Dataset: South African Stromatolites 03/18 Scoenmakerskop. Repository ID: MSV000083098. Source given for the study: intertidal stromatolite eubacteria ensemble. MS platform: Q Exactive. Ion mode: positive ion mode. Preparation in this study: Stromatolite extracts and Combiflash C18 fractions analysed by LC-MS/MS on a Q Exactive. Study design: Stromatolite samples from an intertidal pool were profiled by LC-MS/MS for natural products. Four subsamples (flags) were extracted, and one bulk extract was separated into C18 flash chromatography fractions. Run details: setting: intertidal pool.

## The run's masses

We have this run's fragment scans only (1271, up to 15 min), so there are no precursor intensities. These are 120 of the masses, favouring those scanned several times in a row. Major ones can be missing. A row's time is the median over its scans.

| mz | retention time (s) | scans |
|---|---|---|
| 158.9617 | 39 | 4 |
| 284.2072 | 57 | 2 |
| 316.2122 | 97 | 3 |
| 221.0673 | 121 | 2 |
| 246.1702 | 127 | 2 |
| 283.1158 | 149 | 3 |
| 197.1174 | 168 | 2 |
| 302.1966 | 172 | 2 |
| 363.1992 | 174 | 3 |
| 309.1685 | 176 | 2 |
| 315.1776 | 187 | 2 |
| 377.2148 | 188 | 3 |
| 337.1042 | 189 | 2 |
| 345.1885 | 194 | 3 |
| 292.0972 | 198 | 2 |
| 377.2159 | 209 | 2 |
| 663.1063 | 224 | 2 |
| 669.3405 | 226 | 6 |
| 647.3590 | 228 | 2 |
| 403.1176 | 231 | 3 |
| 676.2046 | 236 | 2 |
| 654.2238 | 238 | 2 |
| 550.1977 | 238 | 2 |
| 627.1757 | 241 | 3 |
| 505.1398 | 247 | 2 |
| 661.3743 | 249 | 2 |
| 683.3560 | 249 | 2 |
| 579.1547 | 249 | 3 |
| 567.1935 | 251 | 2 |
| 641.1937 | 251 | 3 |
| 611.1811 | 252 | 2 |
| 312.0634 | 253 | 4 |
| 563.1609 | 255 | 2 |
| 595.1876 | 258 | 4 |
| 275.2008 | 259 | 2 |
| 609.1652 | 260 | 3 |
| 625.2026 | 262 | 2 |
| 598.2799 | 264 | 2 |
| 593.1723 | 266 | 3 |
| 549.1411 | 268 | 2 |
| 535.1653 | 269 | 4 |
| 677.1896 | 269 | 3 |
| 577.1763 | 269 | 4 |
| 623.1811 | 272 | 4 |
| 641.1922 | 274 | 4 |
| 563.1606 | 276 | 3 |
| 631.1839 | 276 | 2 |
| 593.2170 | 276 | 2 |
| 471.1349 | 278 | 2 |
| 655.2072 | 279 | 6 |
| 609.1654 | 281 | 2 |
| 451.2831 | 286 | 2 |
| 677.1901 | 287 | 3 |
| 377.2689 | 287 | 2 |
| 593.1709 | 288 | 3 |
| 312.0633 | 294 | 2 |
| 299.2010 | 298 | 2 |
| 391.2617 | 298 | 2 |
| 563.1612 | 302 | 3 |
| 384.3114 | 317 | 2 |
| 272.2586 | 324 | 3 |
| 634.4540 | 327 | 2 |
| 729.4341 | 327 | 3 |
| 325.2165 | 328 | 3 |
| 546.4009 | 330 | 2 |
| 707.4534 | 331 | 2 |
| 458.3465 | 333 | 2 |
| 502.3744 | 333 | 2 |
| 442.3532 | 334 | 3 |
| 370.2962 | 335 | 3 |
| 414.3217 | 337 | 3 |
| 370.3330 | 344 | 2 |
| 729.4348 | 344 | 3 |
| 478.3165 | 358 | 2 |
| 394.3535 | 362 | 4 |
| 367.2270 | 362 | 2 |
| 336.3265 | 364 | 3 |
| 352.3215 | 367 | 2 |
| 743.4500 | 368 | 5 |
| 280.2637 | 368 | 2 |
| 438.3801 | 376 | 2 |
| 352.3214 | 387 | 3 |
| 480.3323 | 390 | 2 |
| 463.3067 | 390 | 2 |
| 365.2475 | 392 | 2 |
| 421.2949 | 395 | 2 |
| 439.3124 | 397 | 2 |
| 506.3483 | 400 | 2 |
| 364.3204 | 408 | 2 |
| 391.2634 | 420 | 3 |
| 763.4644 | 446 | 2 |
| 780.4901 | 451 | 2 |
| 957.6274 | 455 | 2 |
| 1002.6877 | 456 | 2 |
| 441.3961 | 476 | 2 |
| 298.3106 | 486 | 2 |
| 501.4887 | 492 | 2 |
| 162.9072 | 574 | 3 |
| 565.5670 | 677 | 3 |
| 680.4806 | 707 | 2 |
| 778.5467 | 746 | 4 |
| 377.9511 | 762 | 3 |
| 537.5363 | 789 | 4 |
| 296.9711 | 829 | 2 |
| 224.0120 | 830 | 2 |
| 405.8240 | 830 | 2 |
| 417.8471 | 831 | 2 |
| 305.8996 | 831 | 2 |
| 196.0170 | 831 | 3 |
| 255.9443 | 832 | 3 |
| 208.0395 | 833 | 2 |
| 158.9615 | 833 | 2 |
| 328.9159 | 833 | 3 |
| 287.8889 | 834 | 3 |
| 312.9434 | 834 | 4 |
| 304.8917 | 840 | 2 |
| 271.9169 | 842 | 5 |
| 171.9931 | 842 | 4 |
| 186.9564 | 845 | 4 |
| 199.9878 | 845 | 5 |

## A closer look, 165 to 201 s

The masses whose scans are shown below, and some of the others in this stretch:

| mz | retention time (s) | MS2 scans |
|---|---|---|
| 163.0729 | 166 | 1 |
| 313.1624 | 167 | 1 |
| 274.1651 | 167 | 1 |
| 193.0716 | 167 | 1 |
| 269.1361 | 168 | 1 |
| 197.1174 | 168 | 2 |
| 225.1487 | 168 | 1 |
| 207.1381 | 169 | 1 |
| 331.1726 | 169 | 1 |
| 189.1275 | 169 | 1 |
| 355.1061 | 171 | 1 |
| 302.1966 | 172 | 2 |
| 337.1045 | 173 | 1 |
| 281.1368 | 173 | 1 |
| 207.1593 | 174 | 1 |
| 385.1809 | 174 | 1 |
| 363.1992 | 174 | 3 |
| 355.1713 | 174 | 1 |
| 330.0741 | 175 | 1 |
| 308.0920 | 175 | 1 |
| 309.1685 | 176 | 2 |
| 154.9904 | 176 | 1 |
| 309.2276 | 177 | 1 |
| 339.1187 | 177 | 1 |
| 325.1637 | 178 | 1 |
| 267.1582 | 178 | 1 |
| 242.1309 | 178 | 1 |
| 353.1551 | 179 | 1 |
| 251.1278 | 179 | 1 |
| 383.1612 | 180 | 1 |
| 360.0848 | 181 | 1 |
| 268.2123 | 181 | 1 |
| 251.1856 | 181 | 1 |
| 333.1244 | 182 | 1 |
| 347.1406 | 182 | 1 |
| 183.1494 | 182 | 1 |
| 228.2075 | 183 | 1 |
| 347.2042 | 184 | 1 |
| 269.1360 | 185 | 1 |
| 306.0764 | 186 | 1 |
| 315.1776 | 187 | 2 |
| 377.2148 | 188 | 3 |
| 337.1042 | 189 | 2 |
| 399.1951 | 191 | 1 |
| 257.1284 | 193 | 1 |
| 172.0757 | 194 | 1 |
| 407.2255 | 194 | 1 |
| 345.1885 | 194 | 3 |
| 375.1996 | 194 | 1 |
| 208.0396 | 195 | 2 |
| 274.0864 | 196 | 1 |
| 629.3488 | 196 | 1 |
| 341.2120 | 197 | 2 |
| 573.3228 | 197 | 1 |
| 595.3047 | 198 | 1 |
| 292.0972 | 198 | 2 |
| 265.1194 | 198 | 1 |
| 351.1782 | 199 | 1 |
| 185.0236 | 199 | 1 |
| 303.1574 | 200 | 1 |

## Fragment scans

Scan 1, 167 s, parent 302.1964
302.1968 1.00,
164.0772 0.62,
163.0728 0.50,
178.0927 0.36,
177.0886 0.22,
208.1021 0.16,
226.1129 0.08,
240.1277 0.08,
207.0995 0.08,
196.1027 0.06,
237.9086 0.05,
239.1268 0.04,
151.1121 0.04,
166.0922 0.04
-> Ion formula C15H28NO5+; adduct and structure open. A better scan would help confirm this. Much of the strong signal is not assigned to this ion.

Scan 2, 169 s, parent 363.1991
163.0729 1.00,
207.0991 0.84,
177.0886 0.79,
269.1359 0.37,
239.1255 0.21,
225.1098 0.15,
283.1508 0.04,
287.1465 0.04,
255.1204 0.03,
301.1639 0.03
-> Likely formula C13H26N6O6 ([M+H]+, ion C13H27N6O6+). Confidence 0.94. Likely class: Organonitrogen compounds.
Candidates for C13H26N6O6 [M+H]+, with the chance of each:
  COCN(CO)c1nc(N(CO)COC)nc(N(COC)COC)n1, p=46%
  COCN(COC)c1nc(N(CO)CO)nc(N(COC)COC)n1, p=23%
  none of these, p=31%
Fragment ions:
  163.0729 = C6H7N6+
  177.0886 = C7H9N6+
  269.1359 = C10H17N6O3+
  283.1508 = C11H19N6O3+

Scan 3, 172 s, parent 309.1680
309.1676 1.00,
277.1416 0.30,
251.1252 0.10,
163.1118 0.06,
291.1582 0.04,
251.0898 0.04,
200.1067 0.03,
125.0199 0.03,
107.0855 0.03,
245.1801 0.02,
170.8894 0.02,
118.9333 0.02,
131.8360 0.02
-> Ion formula probably C15H26NaO5+. Confidence 0.83.
Fragment ions:
  107.0855 = C8H11+
  163.1118 = C11H15O+
  251.0898 = C11H16NaO5+
  251.1252 = C12H20NaO4+
  277.1416 = C14H22NaO4+
  291.1582 = C15H24NaO4+
  309.1676 = C15H26NaO5+ (precursor)

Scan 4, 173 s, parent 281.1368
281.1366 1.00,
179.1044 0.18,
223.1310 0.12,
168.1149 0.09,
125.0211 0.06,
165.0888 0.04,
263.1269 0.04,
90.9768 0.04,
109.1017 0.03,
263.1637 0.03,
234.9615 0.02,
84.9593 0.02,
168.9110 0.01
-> Precursor loses H2O to 263.1269. Fragments with one fitting formula: 109.1017 C8H13+.

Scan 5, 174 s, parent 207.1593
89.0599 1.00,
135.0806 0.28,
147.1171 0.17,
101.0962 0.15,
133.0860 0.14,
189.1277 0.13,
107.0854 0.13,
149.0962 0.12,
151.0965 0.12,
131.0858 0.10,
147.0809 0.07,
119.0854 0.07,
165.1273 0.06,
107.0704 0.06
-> [M+H]+ of C10H22O4; probably Triethylene glycol monobutyl ether, CCCCOCCOCCOCCO or a near isomer. Confidence 0.71. Likely class: Organooxygen compounds.
Candidates for C10H22O4 [M+H]+, with the chance of each:
  Triethylene glycol monobutyl ether, CCCCOCCOCCOCCO, p=26%
  none of these, p=74%
Fragment ions:
  89.0599 = C4H9O2+
  101.0962 = C6H13O+
  107.0704 = C4H11O3+
  107.0854 = C8H11+
  119.0854 = C9H11+
  133.0860 = C6H13O3+
  151.0965 = C6H15O4+

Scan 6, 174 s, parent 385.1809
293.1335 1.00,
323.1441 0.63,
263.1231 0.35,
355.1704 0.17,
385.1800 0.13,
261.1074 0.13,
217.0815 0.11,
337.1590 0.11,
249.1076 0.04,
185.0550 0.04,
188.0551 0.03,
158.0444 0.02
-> Elutes with scan 2, and the two masses fit one molecule, C13H26N6O6, as [M+H]+ there and [M+Na]+ here. [M+Na]+ of C13H26N6O6; best candidate, uncertain: COCN(CO)c1nc(N(CO)COC)nc(N(COC)COC)n1. Confidence 0.53. Likely class: Organonitrogen compounds.
Candidates for C13H26N6O6 [M+Na]+, with the chance of each:
  COCN(CO)c1nc(N(CO)COC)nc(N(COC)COC)n1, p=53%
  COCN(COC)c1nc(N(CO)CO)nc(N(COC)COC)n1, p=10%
  none of these, p=37%
Fragment ions:
  217.0815 = C8H13N2O5+
  293.1335 = C10H18N6NaO3+
  323.1441 = C11H20N6NaO4+
  337.1590 = C12H22N6NaO4+
  355.1704 = C12H24N6NaO5+
  385.1800 = C13H26N6NaO6+ (precursor)

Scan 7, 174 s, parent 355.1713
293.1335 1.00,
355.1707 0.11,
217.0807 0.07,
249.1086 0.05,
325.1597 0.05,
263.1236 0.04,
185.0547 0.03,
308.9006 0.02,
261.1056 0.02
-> Ion formula probably C12H24N6NaO5+. Confidence 0.67.
Candidates for C12H24N6O5 [M+Na]+, with the chance of each:
  COCN(COC)c1nc(NCO)nc(N(COC)COC)n1, p=20%
  COCNc1nc(N(CO)COC)nc(N(COC)COC)n1, p=15%
  none of these, p=65%
Fragment ions:
  293.1335 = C10H18N6NaO3+
  325.1597 = C11H22N6NaO4+
  355.1707 = C12H24N6NaO5+ (precursor)

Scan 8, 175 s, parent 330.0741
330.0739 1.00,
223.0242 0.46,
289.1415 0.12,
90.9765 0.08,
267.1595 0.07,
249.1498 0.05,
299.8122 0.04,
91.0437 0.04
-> Likely formula C18H13NO4 ([M+Na]+, ion C18H13NNaO4+). Another ion of the same compound would help confirm this. Confidence 0.71.
Fragment ions:
  223.0242 = C11H6NNaO3+•
  330.0739 = C18H13NNaO4+ (precursor)

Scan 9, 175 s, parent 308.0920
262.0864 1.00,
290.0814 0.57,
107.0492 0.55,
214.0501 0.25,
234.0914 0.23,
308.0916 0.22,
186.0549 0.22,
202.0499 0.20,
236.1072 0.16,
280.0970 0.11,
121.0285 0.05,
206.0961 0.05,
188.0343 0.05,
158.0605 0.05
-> Appears at about the same time as scan 8, and together they fit one molecule, C18H13NO4, as [M+Na]+ there and [M+H]+ here. So this ion is probably C18H14NO4+.
Fragment ions:
  107.0492 = C7H7O+
  121.0285 = C7H5O2+
  158.0605 = C10H8NO+
  186.0549 = C11H8NO2+
  188.0343 = C10H6NO3+
  202.0499 = C11H8NO3+
  206.0961 = C15H12N+
  214.0501 = C12H8NO3+
  234.0914 = C16H12NO+
  236.1072 = C16H14NO+
  262.0864 = C17H12NO2+
  280.0970 = C17H14NO3+
  290.0814 = C18H12NO3+
  308.0916 = C18H14NO4+ (precursor)

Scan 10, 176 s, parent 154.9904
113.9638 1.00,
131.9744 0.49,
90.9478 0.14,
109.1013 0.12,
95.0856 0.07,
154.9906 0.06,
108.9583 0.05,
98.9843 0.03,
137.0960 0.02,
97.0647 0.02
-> Likely iron adduct ion: FeC4H7N2O+. Confidence 0.92.

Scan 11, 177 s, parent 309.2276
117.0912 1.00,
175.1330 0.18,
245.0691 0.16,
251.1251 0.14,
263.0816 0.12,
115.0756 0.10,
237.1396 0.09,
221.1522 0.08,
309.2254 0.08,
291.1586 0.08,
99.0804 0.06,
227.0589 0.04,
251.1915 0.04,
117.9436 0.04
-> Likely formula C15H32O6 ([M+H]+, ion C15H33O6+). Confidence 0.94.
Candidates for C15H32O6 [M+H]+, with the chance of each:
  PPG (5), CC(O)COC(C)COC(C)COC(C)COC(C)CO, p=26%
  OCCCOCCCOCCCOCCCOCCCO, p=6%
  CC(O)COCC(C)OC(C)COCC(C)OC(C)CO, p=5%
  COC(C)COCC(C)OCCOC(C)COCC(C)O, p=3%
  none of these, p=60%
Fragment ions:
  99.0804 = C6H11O+
  115.0756 = C6H11O2+
  117.0912 = C6H13O2+
  175.1330 = C9H19O3+
  309.2254 = C15H33O6+ (precursor)

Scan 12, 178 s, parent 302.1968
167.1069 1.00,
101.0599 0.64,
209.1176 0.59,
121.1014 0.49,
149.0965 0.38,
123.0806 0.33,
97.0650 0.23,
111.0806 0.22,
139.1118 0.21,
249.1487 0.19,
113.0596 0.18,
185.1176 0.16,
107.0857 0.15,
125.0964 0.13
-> Likely formula C15H24O5 ([M+NH4]+, ion C15H28NO5+). Confidence 0.97.
Fragment ions:
  97.0650 = C6H9O+
  101.0599 = C5H9O2+
  107.0857 = C8H11+
  111.0806 = C7H11O+
  113.0596 = C6H9O2+
  121.1014 = C9H13+
  123.0806 = C8H11O+
  125.0964 = C8H13O+
  139.1118 = C9H15O+
  149.0965 = C10H13O+
  167.1069 = C10H15O2+
  185.1176 = C10H17O3+
  209.1176 = C12H17O3+
  249.1487 = C15H21O3+

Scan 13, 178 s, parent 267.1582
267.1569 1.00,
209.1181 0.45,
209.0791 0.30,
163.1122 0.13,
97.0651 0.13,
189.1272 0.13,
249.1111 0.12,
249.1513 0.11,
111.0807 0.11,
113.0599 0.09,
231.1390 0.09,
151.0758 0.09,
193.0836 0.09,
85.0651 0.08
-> Ion formula probably C15H23O4+. A better scan would help confirm this. Confidence 0.61.
Fragment ions:
  85.0651 = C5H9O+
  97.0651 = C6H9O+
  111.0807 = C7H11O+
  113.0599 = C6H9O2+
  151.0758 = C9H11O2+
  163.1122 = C11H15O+
  189.1272 = C13H17O+
  209.1181 = C12H17O3+
  231.1390 = C15H19O2+
  267.1569 = C15H23O4+ (precursor)

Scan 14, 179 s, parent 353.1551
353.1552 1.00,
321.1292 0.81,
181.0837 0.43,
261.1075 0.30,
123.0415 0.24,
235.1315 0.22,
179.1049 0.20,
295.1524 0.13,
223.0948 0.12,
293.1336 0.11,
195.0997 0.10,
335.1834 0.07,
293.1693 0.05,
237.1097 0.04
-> Precursor loses CH4O to 321.1292, C2H4O2 to 293.1336.

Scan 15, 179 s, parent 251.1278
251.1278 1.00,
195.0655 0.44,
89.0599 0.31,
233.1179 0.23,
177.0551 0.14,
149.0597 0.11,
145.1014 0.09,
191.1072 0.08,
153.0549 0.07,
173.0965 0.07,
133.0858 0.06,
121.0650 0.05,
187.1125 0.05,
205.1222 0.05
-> Ion formula C14H19O4+; adduct and structure open. Confidence 1.00.
Fragment ions:
  121.0650 = C8H9O+
  145.1014 = C11H13+
  149.0597 = C9H9O2+
  153.0549 = C8H9O3+
  173.0965 = C12H13O+
  177.0551 = C10H9O3+
  187.1125 = C13H15O+
  191.1072 = C12H15O2+
  195.0655 = C10H11O4+
  205.1222 = C13H17O2+
  233.1179 = C14H17O3+
  251.1278 = C14H19O4+ (precursor)

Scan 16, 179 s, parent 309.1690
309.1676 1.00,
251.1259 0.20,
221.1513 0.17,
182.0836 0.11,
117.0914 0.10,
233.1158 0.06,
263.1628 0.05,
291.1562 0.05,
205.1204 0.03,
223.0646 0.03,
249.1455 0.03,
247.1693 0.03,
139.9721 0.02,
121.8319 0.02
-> Precursor loses CH2O2 to 263.1628. Fragments with one fitting formula: 117.0914 C6H13O2+.

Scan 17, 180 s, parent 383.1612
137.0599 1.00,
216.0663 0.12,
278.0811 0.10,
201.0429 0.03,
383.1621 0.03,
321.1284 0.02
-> Ion formula probably C21H23N2O5+. Confidence 0.51.
Fragment ions:
  137.0599 = C8H9O2+
  216.0663 = C12H10NO3+
  278.0811 = C17H12NO3+
  383.1621 = C21H23N2O5+ (precursor)

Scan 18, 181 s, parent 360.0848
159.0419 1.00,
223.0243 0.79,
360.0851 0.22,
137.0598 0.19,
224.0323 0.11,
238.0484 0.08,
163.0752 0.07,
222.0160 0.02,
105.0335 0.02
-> Candidate ion formulas, none certain: C14H19NO8P+, score 0.54; C19H13F3NO3+, score 0.33; C19H15NNaO5+, score 0.09. Under C14H19NO8P+: peaks explained: 238.0484 C7H13NO6P+, 224.0323 C6H11NO6P+, 163.0752 C10H11O2+, 159.0419 C3H12O5P+, 137.0598 C8H9O2+.

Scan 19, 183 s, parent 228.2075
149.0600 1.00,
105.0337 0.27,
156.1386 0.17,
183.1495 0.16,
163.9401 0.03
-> Ion formula probably C12H26N3O+. A better scan would help confirm this. Much of the strong signal is not assigned to this ion.

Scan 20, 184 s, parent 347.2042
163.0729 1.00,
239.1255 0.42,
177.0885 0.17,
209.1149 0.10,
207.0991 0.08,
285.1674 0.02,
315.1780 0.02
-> [M+H]+ of C13H26N6O5; best candidate, uncertain: COCNc1nc(N(COC)COC)nc(N(COC)COC)n1. Confidence 0.69. Likely class: Triazines.
Candidates for C13H26N6O5 [M+H]+, with the chance of each:
  COCNc1nc(N(COC)COC)nc(N(COC)COC)n1, p=69%
  none of these, p=31%
Fragment ions:
  163.0729 = C6H7N6+
  177.0885 = C7H9N6+

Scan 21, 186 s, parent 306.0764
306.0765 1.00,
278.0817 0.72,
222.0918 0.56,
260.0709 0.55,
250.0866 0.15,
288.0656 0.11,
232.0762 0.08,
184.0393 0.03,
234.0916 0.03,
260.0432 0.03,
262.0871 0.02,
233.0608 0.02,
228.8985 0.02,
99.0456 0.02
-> Likely formula C18H11NO4 ([M+H]+, ion C18H12NO4+). Confidence 0.94.
Fragment ions:
  184.0393 = C11H6NO2+
  222.0918 = C15H12NO+
  232.0762 = C16H10NO+
  234.0916 = C16H12NO+
  250.0866 = C16H12NO2+
  260.0709 = C17H10NO2+
  278.0817 = C17H12NO3+
  288.0656 = C18H10NO3+
  306.0765 = C18H12NO4+ (precursor)

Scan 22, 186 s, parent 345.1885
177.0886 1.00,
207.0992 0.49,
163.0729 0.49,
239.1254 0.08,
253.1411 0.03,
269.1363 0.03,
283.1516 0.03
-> Ion formula C13H25N6O5+; adduct and structure open. Another ion of the same compound would help confirm this. Confidence 0.90.
Fragment ions:
  163.0729 = C6H7N6+
  177.0886 = C7H9N6+
  239.1254 = C9H15N6O2+

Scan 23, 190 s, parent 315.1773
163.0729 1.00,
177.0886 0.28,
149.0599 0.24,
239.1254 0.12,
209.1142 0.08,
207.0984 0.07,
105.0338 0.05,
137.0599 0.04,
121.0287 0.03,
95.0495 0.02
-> Ion formula probably C12H23N6O4+. Another ion of the same compound would help confirm this. Confidence 0.52.
Fragment ions:
  105.0338 = C7H5O+
  163.0729 = C6H7N6+
  209.1142 = C8H13N6O+
  239.1254 = C9H15N6O2+

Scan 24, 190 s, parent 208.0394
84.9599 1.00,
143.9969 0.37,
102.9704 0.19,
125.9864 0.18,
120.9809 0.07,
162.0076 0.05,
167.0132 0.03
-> Likely calcium adduct ion: CaC7H10N3O2+. Confidence 0.80.

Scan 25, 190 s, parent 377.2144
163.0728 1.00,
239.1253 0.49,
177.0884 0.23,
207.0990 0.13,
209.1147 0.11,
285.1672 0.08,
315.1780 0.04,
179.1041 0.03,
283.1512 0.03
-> [M+H]+ of C14H28N6O6, probably COCN(CO)c1nc(N(COC)COC)nc(N(COC)COC)n1. Confidence 0.85. Likely class: Organonitrogen compounds.
Candidates for C14H28N6O6 [M+H]+, with the chance of each:
  COCN(CO)c1nc(N(COC)COC)nc(N(COC)COC)n1, p=85%
  COCN(COC)c1nc(N(COC)COC)nc(N(COC)OC)n1, p=3%
  none of these, p=12%
Fragment ions:
  163.0728 = C6H7N6+
  177.0884 = C7H9N6+
  207.0990 = C8H11N6O+
  285.1672 = C11H21N6O3+
  315.1780 = C12H23N6O4+

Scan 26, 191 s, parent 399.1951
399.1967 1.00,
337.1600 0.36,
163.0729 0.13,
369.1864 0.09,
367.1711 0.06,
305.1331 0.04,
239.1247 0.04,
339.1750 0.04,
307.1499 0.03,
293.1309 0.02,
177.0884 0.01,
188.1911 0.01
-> [M+Na]+ of C14H28N6O6, probably COCN(CO)c1nc(N(COC)COC)nc(N(COC)COC)n1. Confidence 0.79. Likely class: Organonitrogen compounds.
Candidates for C14H28N6O6 [M+Na]+, with the chance of each:
  COCN(CO)c1nc(N(COC)COC)nc(N(COC)COC)n1, p=79%
  COCN(COC)c1nc(N(COC)COC)nc(N(COC)OC)n1, p=6%
  none of these, p=15%
Fragment ions:
  307.1499 = C11H20N6NaO3+
  337.1600 = C12H22N6NaO4+
  339.1750 = C12H24N6NaO4+
  367.1711 = C13H24N6NaO5+
  369.1864 = C13H26N6NaO5+
  399.1967 = C14H28N6NaO6+ (precursor)

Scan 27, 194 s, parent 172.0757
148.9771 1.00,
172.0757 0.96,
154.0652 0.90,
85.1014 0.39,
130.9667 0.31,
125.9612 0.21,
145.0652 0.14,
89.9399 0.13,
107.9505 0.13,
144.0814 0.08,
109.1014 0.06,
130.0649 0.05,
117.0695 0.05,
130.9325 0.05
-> Ion formula probably C11H10NO+. The call may need more than this one scan. Much of the strong signal is not assigned to this ion.

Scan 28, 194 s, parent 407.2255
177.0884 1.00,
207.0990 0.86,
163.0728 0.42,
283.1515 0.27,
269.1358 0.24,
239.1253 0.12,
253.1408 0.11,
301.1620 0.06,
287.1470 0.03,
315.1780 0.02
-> Likely formula C15H30N6O7 ([M+H]+, ion C15H31N6O7+). Confidence 0.75.
Candidates for C15H30N6O7 [M+H]+, with the chance of each:
  COCOCN(COC)c1nc(N(CO)COC)nc(N(COC)COC)n1, p=49%
  none of these, p=51%
Fragment ions:
  163.0728 = C6H7N6+
  177.0884 = C7H9N6+
  207.0990 = C8H11N6O+
  253.1408 = C9H21N2O6+
  269.1358 = C9H21N2O7+
  283.1515 = C10H23N2O7+
  301.1620 = C11H21N6O4+

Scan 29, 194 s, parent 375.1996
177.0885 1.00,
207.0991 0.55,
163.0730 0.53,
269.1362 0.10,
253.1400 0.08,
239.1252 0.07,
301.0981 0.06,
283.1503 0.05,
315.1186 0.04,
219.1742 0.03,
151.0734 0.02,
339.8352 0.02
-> Likely formula C14H26N6O6 ([M+H]+, ion C14H27N6O6+). Confidence 0.76.
Candidates for C14H26N6O6 [M+H]+, with the chance of each:
  COCN(CO)c1nc(N(COC)COC)nc(N(COC)C(C)=O)n1, p=12%
  COCN(C=O)c1nc(N(COC)COC)nc(N(COC)COC)n1, p=6%
  none of these, p=82%
Fragment ions:
  163.0730 = C6H7N6+
  177.0885 = C7H9N6+
  239.1252 = C9H15N6O2+
  269.1362 = C10H17N6O3+

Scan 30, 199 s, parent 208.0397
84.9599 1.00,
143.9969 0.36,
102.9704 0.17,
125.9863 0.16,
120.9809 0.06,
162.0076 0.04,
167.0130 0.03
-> Likely calcium adduct ion: CaC7H10N3O2+. Confidence 0.80.

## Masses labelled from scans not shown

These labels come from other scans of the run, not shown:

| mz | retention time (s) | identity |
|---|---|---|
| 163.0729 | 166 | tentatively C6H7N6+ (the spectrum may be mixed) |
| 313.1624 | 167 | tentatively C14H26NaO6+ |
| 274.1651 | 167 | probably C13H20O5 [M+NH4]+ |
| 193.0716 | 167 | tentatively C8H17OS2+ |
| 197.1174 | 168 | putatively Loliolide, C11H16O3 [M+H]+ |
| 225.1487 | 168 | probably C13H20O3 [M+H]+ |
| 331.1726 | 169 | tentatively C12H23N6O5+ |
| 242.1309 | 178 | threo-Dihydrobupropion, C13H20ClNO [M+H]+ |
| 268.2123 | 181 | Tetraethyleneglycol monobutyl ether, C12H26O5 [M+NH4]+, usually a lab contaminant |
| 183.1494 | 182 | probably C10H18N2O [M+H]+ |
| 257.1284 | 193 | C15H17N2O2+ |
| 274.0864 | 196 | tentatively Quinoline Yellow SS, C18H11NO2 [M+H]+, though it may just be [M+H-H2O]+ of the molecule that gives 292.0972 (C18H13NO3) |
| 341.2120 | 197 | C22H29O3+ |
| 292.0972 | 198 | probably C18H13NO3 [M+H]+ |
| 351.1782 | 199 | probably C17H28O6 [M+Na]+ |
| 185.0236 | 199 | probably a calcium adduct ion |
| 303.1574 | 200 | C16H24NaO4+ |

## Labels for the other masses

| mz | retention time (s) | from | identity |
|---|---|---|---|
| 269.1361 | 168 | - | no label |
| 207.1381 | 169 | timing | probably [M+H-H2O]+ of the molecule that gives 225.1487 (C13H20O3) |
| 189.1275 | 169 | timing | probably [M+H-2H2O]+ of the molecule that gives 225.1487 (C13H20O3) |
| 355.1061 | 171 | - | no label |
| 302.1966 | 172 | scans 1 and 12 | probably C15H24O5 [M+NH4]+ |
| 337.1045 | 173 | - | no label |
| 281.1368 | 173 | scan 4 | no label |
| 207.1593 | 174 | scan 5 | likely Triethylene glycol monobutyl ether or an isomer, C10H22O4 [M+H]+, usually a lab contaminant |
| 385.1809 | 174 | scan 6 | tentatively COCN(CO)c1nc(N(CO)COC)nc(N(COC)COC)n1, C13H26N6O6 [M+Na]+, usually a lab contaminant |
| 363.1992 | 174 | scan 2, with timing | probably [M+H]+ of the molecule that gives 385.1809 (tentatively COCN(CO)c1nc(N(CO)COC)nc(N(COC)COC)n1), usually a lab contaminant |
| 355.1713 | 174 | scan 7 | tentatively C12H24N6NaO5+ |
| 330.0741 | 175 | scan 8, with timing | probably [M+Na]+ of the molecule that gives 308.0920 (C18H13NO4) |
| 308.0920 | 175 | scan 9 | probably C18H13NO4 [M+H]+ |
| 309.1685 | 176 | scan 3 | tentatively C15H26NaO5+ |
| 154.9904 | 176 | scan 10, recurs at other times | probably an iron adduct ion (perhaps background, or a peak's tail) |
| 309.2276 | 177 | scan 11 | probably C15H32O6 [M+H]+ |
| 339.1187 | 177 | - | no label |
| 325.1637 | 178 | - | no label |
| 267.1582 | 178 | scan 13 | tentatively C15H23O4+ |
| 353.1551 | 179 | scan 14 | no label |
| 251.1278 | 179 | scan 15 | C14H19O4+ |
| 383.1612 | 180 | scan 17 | tentatively C21H23N2O5+ |
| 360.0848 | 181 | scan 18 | no label |
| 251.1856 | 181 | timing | probably [M+H]+ of the molecule that gives 268.2123 (Tetraethyleneglycol monobutyl ether), usually a lab contaminant |
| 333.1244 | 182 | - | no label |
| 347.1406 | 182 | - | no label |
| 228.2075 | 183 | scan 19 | tentatively C12H26N3O+ (the spectrum may be mixed) |
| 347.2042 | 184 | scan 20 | tentatively COCNc1nc(N(COC)COC)nc(N(COC)COC)n1, C13H26N6O5 [M+H]+, usually a lab contaminant |
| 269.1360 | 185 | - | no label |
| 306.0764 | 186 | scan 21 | probably C18H11NO4 [M+H]+ |
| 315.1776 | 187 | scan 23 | tentatively C12H23N6O4+ |
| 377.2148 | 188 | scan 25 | likely COCN(CO)c1nc(N(COC)COC)nc(N(COC)COC)n1, C14H28N6O6 [M+H]+, usually a lab contaminant |
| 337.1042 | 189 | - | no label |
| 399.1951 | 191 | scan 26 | likely COCN(CO)c1nc(N(COC)COC)nc(N(COC)COC)n1, C14H28N6O6 [M+Na]+, usually a lab contaminant |
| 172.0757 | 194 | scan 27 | tentatively C11H10NO+ (the spectrum may be mixed) |
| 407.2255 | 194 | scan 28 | probably C15H30N6O7 [M+H]+ |
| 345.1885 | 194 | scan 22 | probably C13H25N6O5+ |
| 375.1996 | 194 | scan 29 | probably C14H26N6O6 [M+H]+ |
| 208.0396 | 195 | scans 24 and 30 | probably a calcium adduct ion |
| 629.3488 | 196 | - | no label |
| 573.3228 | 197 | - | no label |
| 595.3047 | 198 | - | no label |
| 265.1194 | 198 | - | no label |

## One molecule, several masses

- At 168 s, 3 masses probably come from one molecule, C13H20O3: 225.1487 [M+H]+, 207.1381 [M+H-H2O]+ and 189.1275 [M+H-2H2O]+.
- At 174 s, 2 masses probably come from one molecule, tentatively COCN(CO)c1nc(N(CO)COC)nc(N(COC)COC)n1 (C13H26N6O6), usually a lab contaminant: 385.1809 [M+Na]+ and 363.1992 [M+H]+.
- At 175 s, 2 masses probably come from one molecule, C18H13NO4: 308.0920 [M+H]+ and 330.0741 [M+Na]+.
- At 181 s, 2 masses probably come from one molecule, Tetraethyleneglycol monobutyl ether (C12H26O5), usually a lab contaminant: 268.2123 [M+NH4]+ and 251.1856 [M+H]+.